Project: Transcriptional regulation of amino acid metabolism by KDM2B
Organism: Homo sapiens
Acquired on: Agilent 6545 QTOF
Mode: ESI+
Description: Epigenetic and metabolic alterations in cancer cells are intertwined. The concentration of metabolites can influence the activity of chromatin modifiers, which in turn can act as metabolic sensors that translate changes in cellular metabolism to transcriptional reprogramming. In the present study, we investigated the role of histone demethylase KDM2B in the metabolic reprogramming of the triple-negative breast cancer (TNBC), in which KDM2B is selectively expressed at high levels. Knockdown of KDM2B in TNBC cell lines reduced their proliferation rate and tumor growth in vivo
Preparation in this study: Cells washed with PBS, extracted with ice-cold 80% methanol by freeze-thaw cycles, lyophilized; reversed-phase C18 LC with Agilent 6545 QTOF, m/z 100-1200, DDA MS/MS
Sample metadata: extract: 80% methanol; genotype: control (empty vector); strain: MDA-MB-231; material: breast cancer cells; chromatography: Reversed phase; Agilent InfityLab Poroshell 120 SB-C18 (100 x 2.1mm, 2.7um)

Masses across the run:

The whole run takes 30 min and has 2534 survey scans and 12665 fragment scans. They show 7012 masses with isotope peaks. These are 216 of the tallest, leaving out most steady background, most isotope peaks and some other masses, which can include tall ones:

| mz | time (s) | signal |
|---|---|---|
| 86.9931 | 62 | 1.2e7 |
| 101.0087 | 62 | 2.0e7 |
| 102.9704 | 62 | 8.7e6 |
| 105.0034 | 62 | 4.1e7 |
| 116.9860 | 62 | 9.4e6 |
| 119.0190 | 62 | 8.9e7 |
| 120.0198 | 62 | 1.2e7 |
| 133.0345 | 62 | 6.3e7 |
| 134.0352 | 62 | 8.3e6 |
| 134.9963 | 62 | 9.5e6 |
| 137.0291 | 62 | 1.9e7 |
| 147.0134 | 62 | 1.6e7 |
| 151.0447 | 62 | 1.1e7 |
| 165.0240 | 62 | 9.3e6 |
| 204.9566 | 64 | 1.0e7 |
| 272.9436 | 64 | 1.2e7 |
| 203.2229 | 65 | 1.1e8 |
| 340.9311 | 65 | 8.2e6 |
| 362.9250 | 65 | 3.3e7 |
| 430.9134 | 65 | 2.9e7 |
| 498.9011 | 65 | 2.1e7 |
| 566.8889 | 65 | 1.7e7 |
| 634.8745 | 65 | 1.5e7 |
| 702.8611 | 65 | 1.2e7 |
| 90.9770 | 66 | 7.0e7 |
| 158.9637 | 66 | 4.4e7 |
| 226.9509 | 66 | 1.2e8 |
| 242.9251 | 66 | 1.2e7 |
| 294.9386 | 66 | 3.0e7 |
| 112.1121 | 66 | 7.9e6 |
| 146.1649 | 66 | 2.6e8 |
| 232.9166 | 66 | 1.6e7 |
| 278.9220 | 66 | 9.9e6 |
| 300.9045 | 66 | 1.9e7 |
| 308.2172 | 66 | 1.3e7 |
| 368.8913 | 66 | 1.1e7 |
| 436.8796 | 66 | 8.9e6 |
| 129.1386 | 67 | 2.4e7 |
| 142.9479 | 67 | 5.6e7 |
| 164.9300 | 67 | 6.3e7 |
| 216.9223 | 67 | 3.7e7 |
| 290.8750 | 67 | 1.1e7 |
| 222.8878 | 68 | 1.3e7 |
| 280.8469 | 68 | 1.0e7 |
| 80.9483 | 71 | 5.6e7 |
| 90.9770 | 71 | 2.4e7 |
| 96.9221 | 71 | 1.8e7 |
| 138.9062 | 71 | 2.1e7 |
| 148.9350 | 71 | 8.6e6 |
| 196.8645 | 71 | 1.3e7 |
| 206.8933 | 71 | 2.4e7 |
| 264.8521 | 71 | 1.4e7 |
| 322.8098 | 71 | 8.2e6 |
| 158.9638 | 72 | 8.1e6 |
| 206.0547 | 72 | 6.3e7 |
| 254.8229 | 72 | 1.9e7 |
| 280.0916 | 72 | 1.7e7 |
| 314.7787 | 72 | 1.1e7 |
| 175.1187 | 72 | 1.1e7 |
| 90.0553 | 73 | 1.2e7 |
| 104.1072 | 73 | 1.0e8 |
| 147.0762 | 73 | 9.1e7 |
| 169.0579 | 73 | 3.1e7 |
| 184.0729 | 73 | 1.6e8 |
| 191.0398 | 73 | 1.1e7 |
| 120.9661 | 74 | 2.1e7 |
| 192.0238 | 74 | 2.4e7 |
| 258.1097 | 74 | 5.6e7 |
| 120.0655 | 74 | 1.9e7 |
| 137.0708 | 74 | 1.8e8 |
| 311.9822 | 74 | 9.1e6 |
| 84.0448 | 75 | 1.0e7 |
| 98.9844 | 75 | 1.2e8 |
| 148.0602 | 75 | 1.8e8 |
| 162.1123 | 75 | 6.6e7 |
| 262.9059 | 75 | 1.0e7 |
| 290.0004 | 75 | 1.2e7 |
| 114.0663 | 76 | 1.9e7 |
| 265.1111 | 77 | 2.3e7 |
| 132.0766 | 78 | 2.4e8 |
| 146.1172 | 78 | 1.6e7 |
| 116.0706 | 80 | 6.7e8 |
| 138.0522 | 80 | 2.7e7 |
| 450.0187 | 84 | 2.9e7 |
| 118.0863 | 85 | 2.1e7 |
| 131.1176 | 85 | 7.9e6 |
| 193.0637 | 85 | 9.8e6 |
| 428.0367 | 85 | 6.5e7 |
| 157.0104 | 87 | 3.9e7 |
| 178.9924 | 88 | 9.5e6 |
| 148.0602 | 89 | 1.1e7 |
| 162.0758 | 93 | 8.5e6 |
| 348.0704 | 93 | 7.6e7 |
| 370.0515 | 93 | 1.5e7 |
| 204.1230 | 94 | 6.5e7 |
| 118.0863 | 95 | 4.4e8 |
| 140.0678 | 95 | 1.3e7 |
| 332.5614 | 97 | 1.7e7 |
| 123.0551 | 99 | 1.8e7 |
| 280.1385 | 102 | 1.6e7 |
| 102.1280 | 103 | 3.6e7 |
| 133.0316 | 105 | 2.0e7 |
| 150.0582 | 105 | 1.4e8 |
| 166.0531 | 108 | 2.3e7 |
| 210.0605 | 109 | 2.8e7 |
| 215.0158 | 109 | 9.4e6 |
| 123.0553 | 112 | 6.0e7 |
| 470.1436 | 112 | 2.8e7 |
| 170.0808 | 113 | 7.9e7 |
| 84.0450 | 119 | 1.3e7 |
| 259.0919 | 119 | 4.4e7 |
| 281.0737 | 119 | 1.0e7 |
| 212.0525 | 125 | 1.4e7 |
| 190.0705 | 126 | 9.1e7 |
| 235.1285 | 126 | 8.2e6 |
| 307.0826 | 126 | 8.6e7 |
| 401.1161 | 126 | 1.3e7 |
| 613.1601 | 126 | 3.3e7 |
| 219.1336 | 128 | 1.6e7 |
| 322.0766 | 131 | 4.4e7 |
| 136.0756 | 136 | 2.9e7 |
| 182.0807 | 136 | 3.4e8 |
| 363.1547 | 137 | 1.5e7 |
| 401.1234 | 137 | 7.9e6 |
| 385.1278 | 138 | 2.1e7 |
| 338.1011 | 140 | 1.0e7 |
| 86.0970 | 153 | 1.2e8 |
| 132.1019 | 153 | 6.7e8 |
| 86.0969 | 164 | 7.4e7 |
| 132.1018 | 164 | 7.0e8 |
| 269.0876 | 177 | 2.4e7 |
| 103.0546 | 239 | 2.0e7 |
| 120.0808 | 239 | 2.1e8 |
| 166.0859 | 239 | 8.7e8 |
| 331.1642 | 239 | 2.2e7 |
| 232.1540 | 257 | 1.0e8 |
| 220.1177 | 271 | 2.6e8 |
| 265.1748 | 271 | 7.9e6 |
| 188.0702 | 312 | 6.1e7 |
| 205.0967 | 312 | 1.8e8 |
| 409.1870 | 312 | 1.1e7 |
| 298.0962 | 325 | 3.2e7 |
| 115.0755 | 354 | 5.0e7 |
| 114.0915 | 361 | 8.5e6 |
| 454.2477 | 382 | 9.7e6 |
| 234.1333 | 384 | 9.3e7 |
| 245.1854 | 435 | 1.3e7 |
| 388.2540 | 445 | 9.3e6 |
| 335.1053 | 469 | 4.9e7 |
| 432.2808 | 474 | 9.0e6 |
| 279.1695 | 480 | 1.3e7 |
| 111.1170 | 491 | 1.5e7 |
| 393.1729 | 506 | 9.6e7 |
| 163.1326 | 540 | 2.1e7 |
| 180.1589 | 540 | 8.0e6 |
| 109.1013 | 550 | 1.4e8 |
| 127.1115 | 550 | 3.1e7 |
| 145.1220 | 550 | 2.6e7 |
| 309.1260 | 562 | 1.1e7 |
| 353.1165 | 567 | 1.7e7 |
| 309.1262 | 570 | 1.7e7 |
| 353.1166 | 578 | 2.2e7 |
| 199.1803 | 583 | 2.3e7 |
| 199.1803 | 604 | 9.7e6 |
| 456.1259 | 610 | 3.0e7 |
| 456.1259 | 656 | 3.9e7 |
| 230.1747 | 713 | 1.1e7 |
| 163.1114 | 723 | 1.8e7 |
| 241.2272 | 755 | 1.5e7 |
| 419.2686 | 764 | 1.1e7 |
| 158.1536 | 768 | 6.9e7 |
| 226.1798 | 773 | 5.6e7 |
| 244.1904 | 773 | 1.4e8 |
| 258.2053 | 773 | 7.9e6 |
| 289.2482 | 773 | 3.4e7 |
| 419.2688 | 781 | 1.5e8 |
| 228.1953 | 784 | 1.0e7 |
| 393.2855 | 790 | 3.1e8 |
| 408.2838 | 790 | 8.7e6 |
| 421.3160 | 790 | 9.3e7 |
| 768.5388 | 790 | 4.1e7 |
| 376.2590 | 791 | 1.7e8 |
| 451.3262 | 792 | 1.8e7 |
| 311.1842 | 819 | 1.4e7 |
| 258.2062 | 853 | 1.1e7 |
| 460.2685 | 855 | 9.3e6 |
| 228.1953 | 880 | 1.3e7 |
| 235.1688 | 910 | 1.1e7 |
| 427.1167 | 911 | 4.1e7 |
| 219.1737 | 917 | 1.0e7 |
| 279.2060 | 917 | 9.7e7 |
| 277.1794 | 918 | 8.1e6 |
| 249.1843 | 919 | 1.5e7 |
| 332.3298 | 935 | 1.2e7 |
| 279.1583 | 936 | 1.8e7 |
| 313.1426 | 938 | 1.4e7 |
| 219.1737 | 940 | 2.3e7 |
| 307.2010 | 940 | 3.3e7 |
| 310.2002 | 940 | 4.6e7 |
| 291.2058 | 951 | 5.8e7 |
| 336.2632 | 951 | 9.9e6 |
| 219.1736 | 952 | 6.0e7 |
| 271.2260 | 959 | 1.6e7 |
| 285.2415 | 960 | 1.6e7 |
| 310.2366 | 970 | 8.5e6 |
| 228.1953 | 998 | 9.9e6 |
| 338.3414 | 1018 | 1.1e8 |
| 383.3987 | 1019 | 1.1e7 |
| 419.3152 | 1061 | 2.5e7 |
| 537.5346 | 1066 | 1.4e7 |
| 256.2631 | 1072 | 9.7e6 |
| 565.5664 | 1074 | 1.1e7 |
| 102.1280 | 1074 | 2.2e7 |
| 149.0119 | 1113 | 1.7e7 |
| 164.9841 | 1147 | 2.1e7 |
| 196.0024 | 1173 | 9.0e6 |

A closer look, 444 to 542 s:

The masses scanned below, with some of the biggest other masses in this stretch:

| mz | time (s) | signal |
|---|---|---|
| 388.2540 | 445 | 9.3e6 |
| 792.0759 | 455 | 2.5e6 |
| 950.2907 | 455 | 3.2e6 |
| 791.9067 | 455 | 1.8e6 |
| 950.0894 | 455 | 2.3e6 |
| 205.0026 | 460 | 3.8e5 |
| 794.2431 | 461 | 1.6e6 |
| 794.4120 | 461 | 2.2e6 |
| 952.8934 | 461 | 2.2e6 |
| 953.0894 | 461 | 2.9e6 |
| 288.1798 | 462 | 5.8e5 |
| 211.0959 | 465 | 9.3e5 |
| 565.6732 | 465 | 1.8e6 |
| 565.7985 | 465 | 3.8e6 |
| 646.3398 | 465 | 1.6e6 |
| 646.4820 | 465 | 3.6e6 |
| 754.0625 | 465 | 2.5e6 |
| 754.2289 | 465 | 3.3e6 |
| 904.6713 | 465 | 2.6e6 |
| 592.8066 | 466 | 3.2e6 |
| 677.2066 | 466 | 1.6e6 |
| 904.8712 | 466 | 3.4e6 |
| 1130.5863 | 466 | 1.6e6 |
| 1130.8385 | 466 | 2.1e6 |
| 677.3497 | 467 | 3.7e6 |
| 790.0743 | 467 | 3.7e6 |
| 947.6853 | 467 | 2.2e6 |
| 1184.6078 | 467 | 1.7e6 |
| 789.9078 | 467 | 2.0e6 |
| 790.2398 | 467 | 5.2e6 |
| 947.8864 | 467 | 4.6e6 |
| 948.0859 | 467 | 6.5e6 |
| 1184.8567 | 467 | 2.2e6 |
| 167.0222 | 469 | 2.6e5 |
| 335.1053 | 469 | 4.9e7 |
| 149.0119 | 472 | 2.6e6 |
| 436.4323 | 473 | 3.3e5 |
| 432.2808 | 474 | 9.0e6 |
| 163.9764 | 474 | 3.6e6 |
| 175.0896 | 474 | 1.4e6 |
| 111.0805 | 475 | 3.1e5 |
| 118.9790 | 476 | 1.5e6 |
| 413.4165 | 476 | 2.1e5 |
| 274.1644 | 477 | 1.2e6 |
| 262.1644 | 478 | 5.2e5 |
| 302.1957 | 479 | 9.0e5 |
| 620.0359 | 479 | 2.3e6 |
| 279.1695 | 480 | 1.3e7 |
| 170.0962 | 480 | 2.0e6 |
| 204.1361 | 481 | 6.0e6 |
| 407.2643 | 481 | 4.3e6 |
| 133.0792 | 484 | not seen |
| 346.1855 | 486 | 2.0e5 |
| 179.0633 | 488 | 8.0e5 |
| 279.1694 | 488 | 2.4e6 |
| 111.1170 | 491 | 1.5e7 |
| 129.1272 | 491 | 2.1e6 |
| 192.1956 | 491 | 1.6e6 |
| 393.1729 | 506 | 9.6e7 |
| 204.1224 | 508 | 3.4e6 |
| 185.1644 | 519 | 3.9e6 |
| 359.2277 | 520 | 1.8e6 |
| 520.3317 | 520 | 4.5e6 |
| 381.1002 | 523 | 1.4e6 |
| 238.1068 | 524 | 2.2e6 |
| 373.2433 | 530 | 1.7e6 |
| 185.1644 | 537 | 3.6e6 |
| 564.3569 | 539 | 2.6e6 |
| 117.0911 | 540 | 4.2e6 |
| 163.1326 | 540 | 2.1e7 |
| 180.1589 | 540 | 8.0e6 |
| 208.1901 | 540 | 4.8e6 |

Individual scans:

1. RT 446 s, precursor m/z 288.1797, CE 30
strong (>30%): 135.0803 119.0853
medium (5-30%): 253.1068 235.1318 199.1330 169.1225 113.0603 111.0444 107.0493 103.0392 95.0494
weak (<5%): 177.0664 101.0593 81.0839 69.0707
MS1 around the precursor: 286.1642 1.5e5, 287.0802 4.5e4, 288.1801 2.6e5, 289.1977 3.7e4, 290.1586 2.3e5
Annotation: C14H26NO5+; most likely C14H22O5 as [M+NH4]+. No structure assigned. Estimated probability 0.74.
Assigned peaks:
  m/z 69.0707 C5H9+
  m/z 95.0494 C6H7O+
  m/z 101.0593 C5H9O2+
  m/z 103.0392 C4H7O3+
  m/z 107.0493 C7H7O+
  m/z 111.0444 C6H7O2+
  m/z 113.0603 C6H9O2+
  m/z 119.0853 C9H11+
  m/z 135.0803 C9H11O+
  m/z 169.1225 C10H17O2+
  m/z 199.1330 C11H19O3+ (loss of C3H7NO2)

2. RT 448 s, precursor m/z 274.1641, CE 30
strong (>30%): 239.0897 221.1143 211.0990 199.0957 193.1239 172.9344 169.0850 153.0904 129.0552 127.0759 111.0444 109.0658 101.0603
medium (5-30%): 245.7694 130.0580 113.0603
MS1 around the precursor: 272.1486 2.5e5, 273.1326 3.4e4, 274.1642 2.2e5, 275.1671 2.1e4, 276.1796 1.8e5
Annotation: Ion formula probably C13H24NO5+.

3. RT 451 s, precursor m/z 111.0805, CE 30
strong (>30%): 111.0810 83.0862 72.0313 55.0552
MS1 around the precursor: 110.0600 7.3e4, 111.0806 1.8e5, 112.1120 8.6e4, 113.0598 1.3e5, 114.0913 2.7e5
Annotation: Ion formula C7H11O+; adduct and structure open. A better scan would help confirm this. Estimated probability 0.98.
Assigned peaks:
  m/z 55.0552 C4H7+ (loss of C3H4O)
  m/z 83.0862 C6H11+ (loss of CO)
  m/z 111.0810 precursor
Candidates, with the chance of each:
  0.27 5-propyloxolan-2-one, CCCC1CCC(=O)O1 as [M+H-H2O]+
  0.03 2-Ethyl-5-methylfuran, CCc1ccc(C)o1 as [M+H]+
  0.70 something else

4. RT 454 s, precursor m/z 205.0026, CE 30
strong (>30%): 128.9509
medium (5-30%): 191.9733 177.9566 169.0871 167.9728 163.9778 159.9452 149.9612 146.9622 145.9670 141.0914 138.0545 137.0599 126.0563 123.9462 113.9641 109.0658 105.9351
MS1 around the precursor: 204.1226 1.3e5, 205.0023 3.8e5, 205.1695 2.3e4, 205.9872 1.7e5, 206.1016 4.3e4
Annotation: Likely inorganic or metal-containing ion. Estimated probability 0.80.

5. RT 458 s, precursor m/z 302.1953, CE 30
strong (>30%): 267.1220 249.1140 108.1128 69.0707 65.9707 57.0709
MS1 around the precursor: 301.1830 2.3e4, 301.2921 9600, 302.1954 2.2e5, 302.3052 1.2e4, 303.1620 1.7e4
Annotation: Ion formula probably C15H28NO5+. Some main peaks are unassigned, so the spectrum may be mixed.

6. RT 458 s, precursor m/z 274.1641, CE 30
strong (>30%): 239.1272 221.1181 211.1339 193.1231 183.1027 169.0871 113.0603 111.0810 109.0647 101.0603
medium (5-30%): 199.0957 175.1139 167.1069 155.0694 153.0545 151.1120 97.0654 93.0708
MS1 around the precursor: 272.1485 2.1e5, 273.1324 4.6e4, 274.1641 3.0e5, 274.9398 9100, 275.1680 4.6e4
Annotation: C13H24NO5+; most likely C13H20O5 as [M+NH4]+. No structure assigned. Estimated probability 0.93.
Assigned peaks:
  m/z 93.0708 C7H9+
  m/z 97.0654 C6H9O+
  m/z 101.0603 C5H9O2+
  m/z 109.0647 C7H9O+
  m/z 111.0810 C7H11O+
  m/z 113.0603 C6H9O2+
  m/z 151.1120 C10H15O+
  m/z 167.1069 C10H15O2+
  m/z 169.0871 C9H13O3+
  m/z 183.1027 C10H15O3+ (loss of C3H9NO2)
  m/z 193.1231 C12H17O2+
  m/z 211.1339 C12H19O3+ (loss of CH5NO2)
  m/z 221.1181 C13H17O3+ (loss of 2 H2O + NH3)

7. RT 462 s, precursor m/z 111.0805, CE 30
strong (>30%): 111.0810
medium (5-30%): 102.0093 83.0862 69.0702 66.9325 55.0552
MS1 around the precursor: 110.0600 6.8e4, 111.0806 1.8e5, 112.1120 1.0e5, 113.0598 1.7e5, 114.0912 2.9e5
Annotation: Ion formula probably C7H11O+. Estimated probability 0.73.
Assigned peaks:
  m/z 55.0552 C4H7+ (loss of C3H4O)
  m/z 69.0702 C5H9+ (loss of C2H2O)
  m/z 83.0862 C6H11+ (loss of CO)
  m/z 111.0810 precursor
Candidates for C7H10O [M+H]+, with the chance of each:
  0.26 4-methylcyclopent-2-ene-1-carbaldehyde, CC1C=CC(C=O)C1
  0.05 1-(1,2-dimethylcycloprop-2-en-1-yl)ethanone, CC(=O)C1(C)C=C1C
  0.04 2,3-dimethylcyclobut-2-ene-1-carbaldehyde, CC1=C(C)C(C=O)C1
  0.65 something else

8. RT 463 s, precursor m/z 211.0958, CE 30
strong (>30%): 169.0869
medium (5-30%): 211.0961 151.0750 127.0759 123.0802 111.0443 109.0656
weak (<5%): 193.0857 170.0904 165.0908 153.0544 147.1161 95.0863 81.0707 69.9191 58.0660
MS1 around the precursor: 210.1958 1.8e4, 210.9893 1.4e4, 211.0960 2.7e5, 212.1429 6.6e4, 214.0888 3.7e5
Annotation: C11H15O4+; most likely C11H14O4 as [M+H]+. No structure assigned. Estimated probability 0.85.
Assigned peaks:
  m/z 109.0656 C7H9O+
  m/z 111.0443 C6H7O2+
  m/z 123.0802 C8H11O+ (loss of C3H4O3)
  m/z 127.0759 C7H11O2+ (loss of C4H4O2)
  m/z 151.0750 C9H11O2+ (loss of C2H4O2)
  m/z 169.0869 C9H13O3+ (loss of C2H2O)
  m/z 211.0961 precursor

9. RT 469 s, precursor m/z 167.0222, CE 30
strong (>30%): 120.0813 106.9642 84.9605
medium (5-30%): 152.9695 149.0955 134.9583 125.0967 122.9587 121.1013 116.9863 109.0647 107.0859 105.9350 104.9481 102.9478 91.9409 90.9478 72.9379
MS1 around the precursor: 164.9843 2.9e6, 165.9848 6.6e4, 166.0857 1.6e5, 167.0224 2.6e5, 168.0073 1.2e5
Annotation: Likely inorganic or metal-containing ion. Estimated probability 0.80.

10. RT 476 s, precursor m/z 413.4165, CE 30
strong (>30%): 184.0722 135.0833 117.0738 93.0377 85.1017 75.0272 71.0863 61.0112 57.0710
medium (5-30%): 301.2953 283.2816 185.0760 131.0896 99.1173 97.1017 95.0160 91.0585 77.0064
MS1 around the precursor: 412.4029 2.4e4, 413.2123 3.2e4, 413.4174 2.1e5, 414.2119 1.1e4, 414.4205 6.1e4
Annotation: Fragments with one fitting formula: 99.1173 C7H15+, 97.1017 C7H13+, 85.1017 C6H13+. Formula: undetermined. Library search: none.

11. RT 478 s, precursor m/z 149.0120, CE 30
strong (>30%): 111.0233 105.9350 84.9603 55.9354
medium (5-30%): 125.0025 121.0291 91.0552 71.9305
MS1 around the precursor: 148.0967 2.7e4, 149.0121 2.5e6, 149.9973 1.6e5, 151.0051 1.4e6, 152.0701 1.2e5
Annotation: Likely inorganic or metal-containing ion. Estimated probability 0.80.

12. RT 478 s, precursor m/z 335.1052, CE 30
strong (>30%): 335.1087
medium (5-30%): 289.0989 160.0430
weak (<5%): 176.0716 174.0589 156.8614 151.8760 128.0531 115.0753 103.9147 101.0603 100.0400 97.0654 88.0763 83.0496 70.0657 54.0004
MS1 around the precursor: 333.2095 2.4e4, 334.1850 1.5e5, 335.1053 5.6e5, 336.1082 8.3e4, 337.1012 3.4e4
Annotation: Ion formula C16H19N2O4S+; adduct and structure open. Estimated probability 1.00. Likely class: Peptidomimetics.
Assigned peaks:
  m/z 70.0657 C4H8N+
  m/z 83.0496 C5H7O+
  m/z 88.0763 C4H10NO+
  m/z 97.0654 C6H9O+
  m/z 100.0400 C4H6NO2+
  m/z 101.0603 C5H9O2+
  m/z 115.0753 C6H11O2+
  m/z 128.0531 C6H10NS+
  m/z 160.0430 C6H10NO2S+
  m/z 174.0589 C7H12NO2S+
  m/z 176.0716 C10H10NO2+
  m/z 335.1087 precursor

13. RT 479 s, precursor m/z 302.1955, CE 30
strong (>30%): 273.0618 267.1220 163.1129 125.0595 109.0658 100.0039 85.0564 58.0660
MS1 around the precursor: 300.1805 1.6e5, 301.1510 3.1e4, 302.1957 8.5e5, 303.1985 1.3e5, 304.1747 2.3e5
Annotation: Ion formula probably C15H28NO5+. Estimated probability 0.74.
Assigned peaks:
  m/z 58.0660 C3H8N+
  m/z 100.0039 C3H2NO3+
  m/z 109.0658 C7H9O+
  m/z 125.0595 C7H9O2+
  m/z 163.1129 C11H15O+

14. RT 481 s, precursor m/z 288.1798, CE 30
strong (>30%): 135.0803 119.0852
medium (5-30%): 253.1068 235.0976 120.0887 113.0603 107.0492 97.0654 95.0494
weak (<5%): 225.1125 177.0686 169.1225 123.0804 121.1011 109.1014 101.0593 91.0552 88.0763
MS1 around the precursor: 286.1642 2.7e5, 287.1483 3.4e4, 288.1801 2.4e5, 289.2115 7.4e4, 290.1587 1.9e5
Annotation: C14H26NO5+; most likely C14H22O5 as [M+NH4]+. No structure assigned. Estimated probability 0.73.
Assigned peaks:
  m/z 91.0552 C7H7+
  m/z 95.0494 C6H7O+
  m/z 97.0654 C6H9O+
  m/z 107.0492 C7H7O+
  m/z 113.0603 C6H9O2+
  m/z 119.0852 C9H11+
  m/z 121.1011 C9H13+
  m/z 123.0804 C8H11O+
  m/z 135.0803 C9H11O+
  m/z 169.1225 C10H17O2+
  m/z 225.1125 C12H17O4+

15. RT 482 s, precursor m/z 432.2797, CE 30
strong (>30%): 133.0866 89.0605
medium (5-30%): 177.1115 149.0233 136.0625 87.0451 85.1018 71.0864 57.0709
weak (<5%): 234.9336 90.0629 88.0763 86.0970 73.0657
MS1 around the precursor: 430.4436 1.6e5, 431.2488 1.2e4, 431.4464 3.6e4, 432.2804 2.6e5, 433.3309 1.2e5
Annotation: [M+NH4]+ of C18H38O10, probably Nonaethylene glycol, OCCOCCOCCOCCOCCOCCOCCOCCOCCO. Estimated probability 0.85. Likely class: Organooxygen compounds.
Assigned peaks:
  m/z 57.0709 C4H9+
  m/z 71.0864 C5H11+
  m/z 85.1018 C6H13+
  m/z 87.0451 C4H7O2+
  m/z 89.0605 C4H9O2+ (piece *CCOCCO)
  m/z 133.0866 C6H13O3+ (piece *CCOCCOCCO)
  m/z 149.0233 C8H5O3+
Candidates for C18H38O10 [M+NH4]+, with the chance of each:
  0.85 Nonaethylene glycol, OCCOCCOCCOCCOCCOCCOCCOCCOCCO
  0.15 something else

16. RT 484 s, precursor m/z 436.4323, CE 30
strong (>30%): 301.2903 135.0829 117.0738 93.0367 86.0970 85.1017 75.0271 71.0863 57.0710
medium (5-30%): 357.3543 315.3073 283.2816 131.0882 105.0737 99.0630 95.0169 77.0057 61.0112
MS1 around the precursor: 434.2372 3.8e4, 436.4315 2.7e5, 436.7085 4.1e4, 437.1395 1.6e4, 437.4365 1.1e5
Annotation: Fragments with one fitting formula: 86.0970 C5H12N+, 85.1017 C6H13+. Formula: undetermined. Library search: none.

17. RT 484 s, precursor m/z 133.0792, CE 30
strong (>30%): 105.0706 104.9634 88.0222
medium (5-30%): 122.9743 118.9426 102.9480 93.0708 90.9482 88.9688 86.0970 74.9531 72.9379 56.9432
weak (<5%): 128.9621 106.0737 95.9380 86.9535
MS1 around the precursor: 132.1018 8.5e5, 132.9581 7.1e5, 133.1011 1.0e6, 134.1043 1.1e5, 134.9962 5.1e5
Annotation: Ion formula probably C5H13N2S+. Some main peaks are unassigned, so the spectrum may be mixed.

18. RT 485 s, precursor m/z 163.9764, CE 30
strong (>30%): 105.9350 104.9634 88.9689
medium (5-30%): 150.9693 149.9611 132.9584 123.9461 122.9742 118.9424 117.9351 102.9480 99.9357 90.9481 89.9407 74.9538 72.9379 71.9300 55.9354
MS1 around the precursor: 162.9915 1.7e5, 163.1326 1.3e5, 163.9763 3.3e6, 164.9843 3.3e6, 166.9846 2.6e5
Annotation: Likely inorganic or metal-containing ion. Estimated probability 0.80.

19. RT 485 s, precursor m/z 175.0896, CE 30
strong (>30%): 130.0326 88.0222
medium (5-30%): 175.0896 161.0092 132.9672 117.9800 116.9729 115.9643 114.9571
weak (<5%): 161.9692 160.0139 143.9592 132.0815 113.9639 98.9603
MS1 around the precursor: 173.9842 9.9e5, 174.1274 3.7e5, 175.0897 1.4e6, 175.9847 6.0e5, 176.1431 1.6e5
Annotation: C7H15N2OS+; most likely C7H14N2OS as [M+H]+. No structure assigned. Estimated probability 0.89.
Assigned peaks:
  m/z 88.0222 C3H6NS+ (loss of C4H9NO)
  m/z 130.0326 C5H8NOS+ (loss of C2H7N)
  m/z 175.0896 precursor
Candidates for C7H14N2OS [M+H]+, with the chance of each:
  0.37 N,N-dimethylmorpholine-4-carbothioamide, CN(C)C(=S)N1CCOCC1
  0.63 something else

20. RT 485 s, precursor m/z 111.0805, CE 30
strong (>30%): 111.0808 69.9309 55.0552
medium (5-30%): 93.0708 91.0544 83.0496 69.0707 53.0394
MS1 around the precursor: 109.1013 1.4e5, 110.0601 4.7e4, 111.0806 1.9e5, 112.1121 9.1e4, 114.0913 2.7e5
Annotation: Ion formula probably C7H11O+. Estimated probability 0.79.
Assigned peaks:
  m/z 53.0394 C4H5+ (loss of C3H6O)
  m/z 55.0552 C4H7+ (loss of C3H4O)
  m/z 69.0707 C5H9+ (loss of C2H2O)
  m/z 83.0496 C5H7O+ (loss of C2H4)
  m/z 93.0708 C7H9+ (loss of H2O)
  m/z 111.0808 precursor
Candidates for C7H10O [M+H]+, with the chance of each:
  0.14 2-Ethyl-5-methylfuran, CCc1ccc(C)o1
  0.06 1-(2-methyl-2-bicyclo[1.1.0]butanyl)ethanone, CC(=O)C1(C)C2CC21
  0.04 2-butylidenecyclopropan-1-one, CCCC=C1CC1=O
  0.76 something else

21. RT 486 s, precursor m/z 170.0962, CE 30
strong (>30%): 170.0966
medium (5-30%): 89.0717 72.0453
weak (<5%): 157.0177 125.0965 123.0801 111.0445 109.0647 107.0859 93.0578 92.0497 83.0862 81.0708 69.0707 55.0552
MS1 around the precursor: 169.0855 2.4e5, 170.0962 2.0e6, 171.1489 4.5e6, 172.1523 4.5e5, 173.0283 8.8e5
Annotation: Ion formula C12H12N+; adduct and structure open.

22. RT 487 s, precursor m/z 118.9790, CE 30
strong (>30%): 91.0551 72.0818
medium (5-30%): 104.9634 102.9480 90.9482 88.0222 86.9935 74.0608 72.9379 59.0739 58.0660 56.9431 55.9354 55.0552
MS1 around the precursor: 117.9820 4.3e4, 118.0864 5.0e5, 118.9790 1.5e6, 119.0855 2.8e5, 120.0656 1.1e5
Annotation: Likely inorganic or metal-containing ion. A better scan would help confirm this. Estimated probability 0.78.

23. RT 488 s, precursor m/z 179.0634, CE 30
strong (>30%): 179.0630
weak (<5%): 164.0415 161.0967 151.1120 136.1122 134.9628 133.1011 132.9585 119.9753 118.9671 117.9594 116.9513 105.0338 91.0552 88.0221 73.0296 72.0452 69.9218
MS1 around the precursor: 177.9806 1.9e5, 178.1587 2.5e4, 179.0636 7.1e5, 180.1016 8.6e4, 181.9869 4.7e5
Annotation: Likely inorganic or metal-containing ion. A better scan would help confirm this. Estimated probability 0.78.

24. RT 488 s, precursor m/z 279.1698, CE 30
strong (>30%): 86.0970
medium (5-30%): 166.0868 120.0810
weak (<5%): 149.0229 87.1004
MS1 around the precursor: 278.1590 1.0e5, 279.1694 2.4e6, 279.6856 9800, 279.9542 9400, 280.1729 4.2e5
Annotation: Tentatively H-Leu-Phe-OH, CC(C)CC(N)C(=O)NC(Cc1ccccc1)C(=O)O or a related isomer (C15H22N2O3, [M+H]+). Estimated probability 0.52. Likely class: Carboxylic acids and derivatives.
Assigned peaks:
  m/z 86.0970 C5H12N+
  m/z 120.0810 C8H10N+
  m/z 166.0868 C9H12NO2+

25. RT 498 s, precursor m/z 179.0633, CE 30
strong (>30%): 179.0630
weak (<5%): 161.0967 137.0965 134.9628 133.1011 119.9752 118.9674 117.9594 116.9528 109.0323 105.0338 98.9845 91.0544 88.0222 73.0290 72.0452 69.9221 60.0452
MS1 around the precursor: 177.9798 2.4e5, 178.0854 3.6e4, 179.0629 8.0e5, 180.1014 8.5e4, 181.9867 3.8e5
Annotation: Likely inorganic or metal-containing ion. A better scan would help confirm this. Estimated probability 0.78.

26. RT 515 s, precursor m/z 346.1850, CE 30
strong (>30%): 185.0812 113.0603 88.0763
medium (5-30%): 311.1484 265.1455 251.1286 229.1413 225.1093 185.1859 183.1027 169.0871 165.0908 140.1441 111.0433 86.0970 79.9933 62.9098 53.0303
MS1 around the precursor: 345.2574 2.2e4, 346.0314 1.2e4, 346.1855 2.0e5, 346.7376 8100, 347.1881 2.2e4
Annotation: Ion formula C16H28NO7+; adduct and structure open. A better scan would help confirm this. Estimated probability 0.94.
Assigned peaks:
  m/z 113.0603 C6H9O2+
  m/z 165.0908 C10H13O2+
  m/z 169.0871 C9H13O3+
  m/z 183.1027 C10H15O3+
  m/z 185.0812 C9H13O4+
  m/z 251.1286 C14H19O4+

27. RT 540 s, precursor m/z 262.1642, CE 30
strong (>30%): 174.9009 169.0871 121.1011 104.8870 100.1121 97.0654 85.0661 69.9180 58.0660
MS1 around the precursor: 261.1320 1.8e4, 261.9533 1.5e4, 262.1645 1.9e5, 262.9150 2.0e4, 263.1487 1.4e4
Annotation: Ion formula probably C12H24NO5+. Estimated probability 0.84.
Assigned peaks:
  m/z 58.0660 C3H8N+
  m/z 85.0661 C5H9O+
  m/z 97.0654 C6H9O+
  m/z 100.1121 C6H14N+
  m/z 121.1011 C9H13+
  m/z 169.0871 C9H13O3+

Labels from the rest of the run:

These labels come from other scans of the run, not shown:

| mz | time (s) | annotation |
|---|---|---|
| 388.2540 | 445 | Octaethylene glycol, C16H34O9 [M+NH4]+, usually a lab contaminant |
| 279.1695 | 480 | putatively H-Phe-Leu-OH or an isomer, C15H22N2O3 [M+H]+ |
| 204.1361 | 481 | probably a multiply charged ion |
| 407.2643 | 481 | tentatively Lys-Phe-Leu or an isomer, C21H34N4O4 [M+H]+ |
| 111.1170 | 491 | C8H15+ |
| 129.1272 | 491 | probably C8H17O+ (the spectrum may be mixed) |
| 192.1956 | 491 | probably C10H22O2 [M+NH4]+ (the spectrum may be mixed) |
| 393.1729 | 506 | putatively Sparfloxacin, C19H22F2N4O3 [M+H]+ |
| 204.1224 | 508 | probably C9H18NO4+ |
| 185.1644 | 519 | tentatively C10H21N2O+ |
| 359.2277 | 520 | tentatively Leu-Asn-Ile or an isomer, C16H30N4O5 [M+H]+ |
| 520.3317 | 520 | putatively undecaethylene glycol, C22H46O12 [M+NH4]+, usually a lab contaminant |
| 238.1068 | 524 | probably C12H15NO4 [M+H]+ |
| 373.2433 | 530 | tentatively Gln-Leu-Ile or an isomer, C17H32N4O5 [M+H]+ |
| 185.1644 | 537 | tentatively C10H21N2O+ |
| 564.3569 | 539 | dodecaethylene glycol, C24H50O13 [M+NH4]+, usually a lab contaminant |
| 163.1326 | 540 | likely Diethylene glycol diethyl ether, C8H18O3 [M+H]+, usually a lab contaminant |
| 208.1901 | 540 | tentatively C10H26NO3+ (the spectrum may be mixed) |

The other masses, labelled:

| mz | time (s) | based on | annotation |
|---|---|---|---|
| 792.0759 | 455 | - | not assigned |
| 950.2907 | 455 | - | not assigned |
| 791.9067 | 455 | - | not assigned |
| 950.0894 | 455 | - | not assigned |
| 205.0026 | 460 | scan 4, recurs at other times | probably an inorganic or metal-containing ion (perhaps background, or a peak's tail) |
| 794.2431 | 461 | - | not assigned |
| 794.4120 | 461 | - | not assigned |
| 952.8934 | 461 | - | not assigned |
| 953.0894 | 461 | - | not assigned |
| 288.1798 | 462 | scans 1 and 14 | probably C14H22O5 [M+NH4]+ |
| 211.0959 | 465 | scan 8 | probably C11H14O4 [M+H]+ |
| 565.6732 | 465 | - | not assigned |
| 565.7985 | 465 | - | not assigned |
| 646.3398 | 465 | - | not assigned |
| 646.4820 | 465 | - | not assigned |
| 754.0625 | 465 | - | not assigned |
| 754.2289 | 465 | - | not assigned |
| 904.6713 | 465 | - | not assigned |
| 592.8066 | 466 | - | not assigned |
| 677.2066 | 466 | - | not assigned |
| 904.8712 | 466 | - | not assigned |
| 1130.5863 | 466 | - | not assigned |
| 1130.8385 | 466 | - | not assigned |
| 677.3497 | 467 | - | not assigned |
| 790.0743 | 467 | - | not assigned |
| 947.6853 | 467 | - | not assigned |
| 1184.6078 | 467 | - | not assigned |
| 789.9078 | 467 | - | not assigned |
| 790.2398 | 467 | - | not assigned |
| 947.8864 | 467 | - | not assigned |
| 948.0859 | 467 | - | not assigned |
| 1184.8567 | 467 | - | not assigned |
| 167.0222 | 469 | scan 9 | probably an inorganic or metal-containing ion |
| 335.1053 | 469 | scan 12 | C16H19N2O4S+ |
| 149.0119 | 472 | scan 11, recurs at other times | probably an inorganic or metal-containing ion (perhaps background, or a peak's tail) |
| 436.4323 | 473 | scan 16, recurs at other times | not assigned (perhaps background, or a peak's tail) |
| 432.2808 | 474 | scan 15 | likely Nonaethylene glycol, C18H38O10 [M+NH4]+, usually a lab contaminant |
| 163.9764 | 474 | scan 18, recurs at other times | probably an inorganic or metal-containing ion (perhaps background, or a peak's tail) |
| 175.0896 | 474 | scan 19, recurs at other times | probably C7H14N2OS [M+H]+ (perhaps background, or a peak's tail) |
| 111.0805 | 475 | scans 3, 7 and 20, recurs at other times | probably C7H11O+ (perhaps background, or a peak's tail) |
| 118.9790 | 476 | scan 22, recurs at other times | probably an inorganic or metal-containing ion (perhaps background, or a peak's tail) |
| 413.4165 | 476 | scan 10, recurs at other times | not assigned (perhaps background, or a peak's tail) |
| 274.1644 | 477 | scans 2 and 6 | probably C13H20O5 [M+NH4]+ |
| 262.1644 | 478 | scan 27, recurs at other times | tentatively C12H24NO5+ (perhaps background, or a peak's tail) |
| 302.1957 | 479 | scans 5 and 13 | tentatively C15H28NO5+ (the spectrum may be mixed) |
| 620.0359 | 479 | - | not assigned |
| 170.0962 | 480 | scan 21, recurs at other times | probably C12H12N+ (perhaps background, or a peak's tail) |
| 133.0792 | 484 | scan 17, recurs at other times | tentatively C5H13N2S+ (the spectrum may be mixed) (not in the survey scan, so doubtful) (perhaps background, or a peak's tail) |
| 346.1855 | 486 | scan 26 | probably C16H28NO7+ |
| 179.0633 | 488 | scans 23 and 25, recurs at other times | probably an inorganic or metal-containing ion (perhaps background, or a peak's tail) |
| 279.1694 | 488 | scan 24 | tentatively H-Leu-Phe-OH or an isomer, C15H22N2O3 [M+H]+ |
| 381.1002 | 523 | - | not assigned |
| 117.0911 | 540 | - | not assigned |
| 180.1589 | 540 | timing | probably [M+NH4]+ of the molecule that gives 163.1326 (likely Diethylene glycol diethyl ether), usually a lab contaminant |

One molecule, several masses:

- At 540 s, 2 masses probably come from one molecule, likely Diethylene glycol diethyl ether (C8H18O3), usually a lab contaminant: 163.1326 [M+H]+ and 180.1589 [M+NH4]+.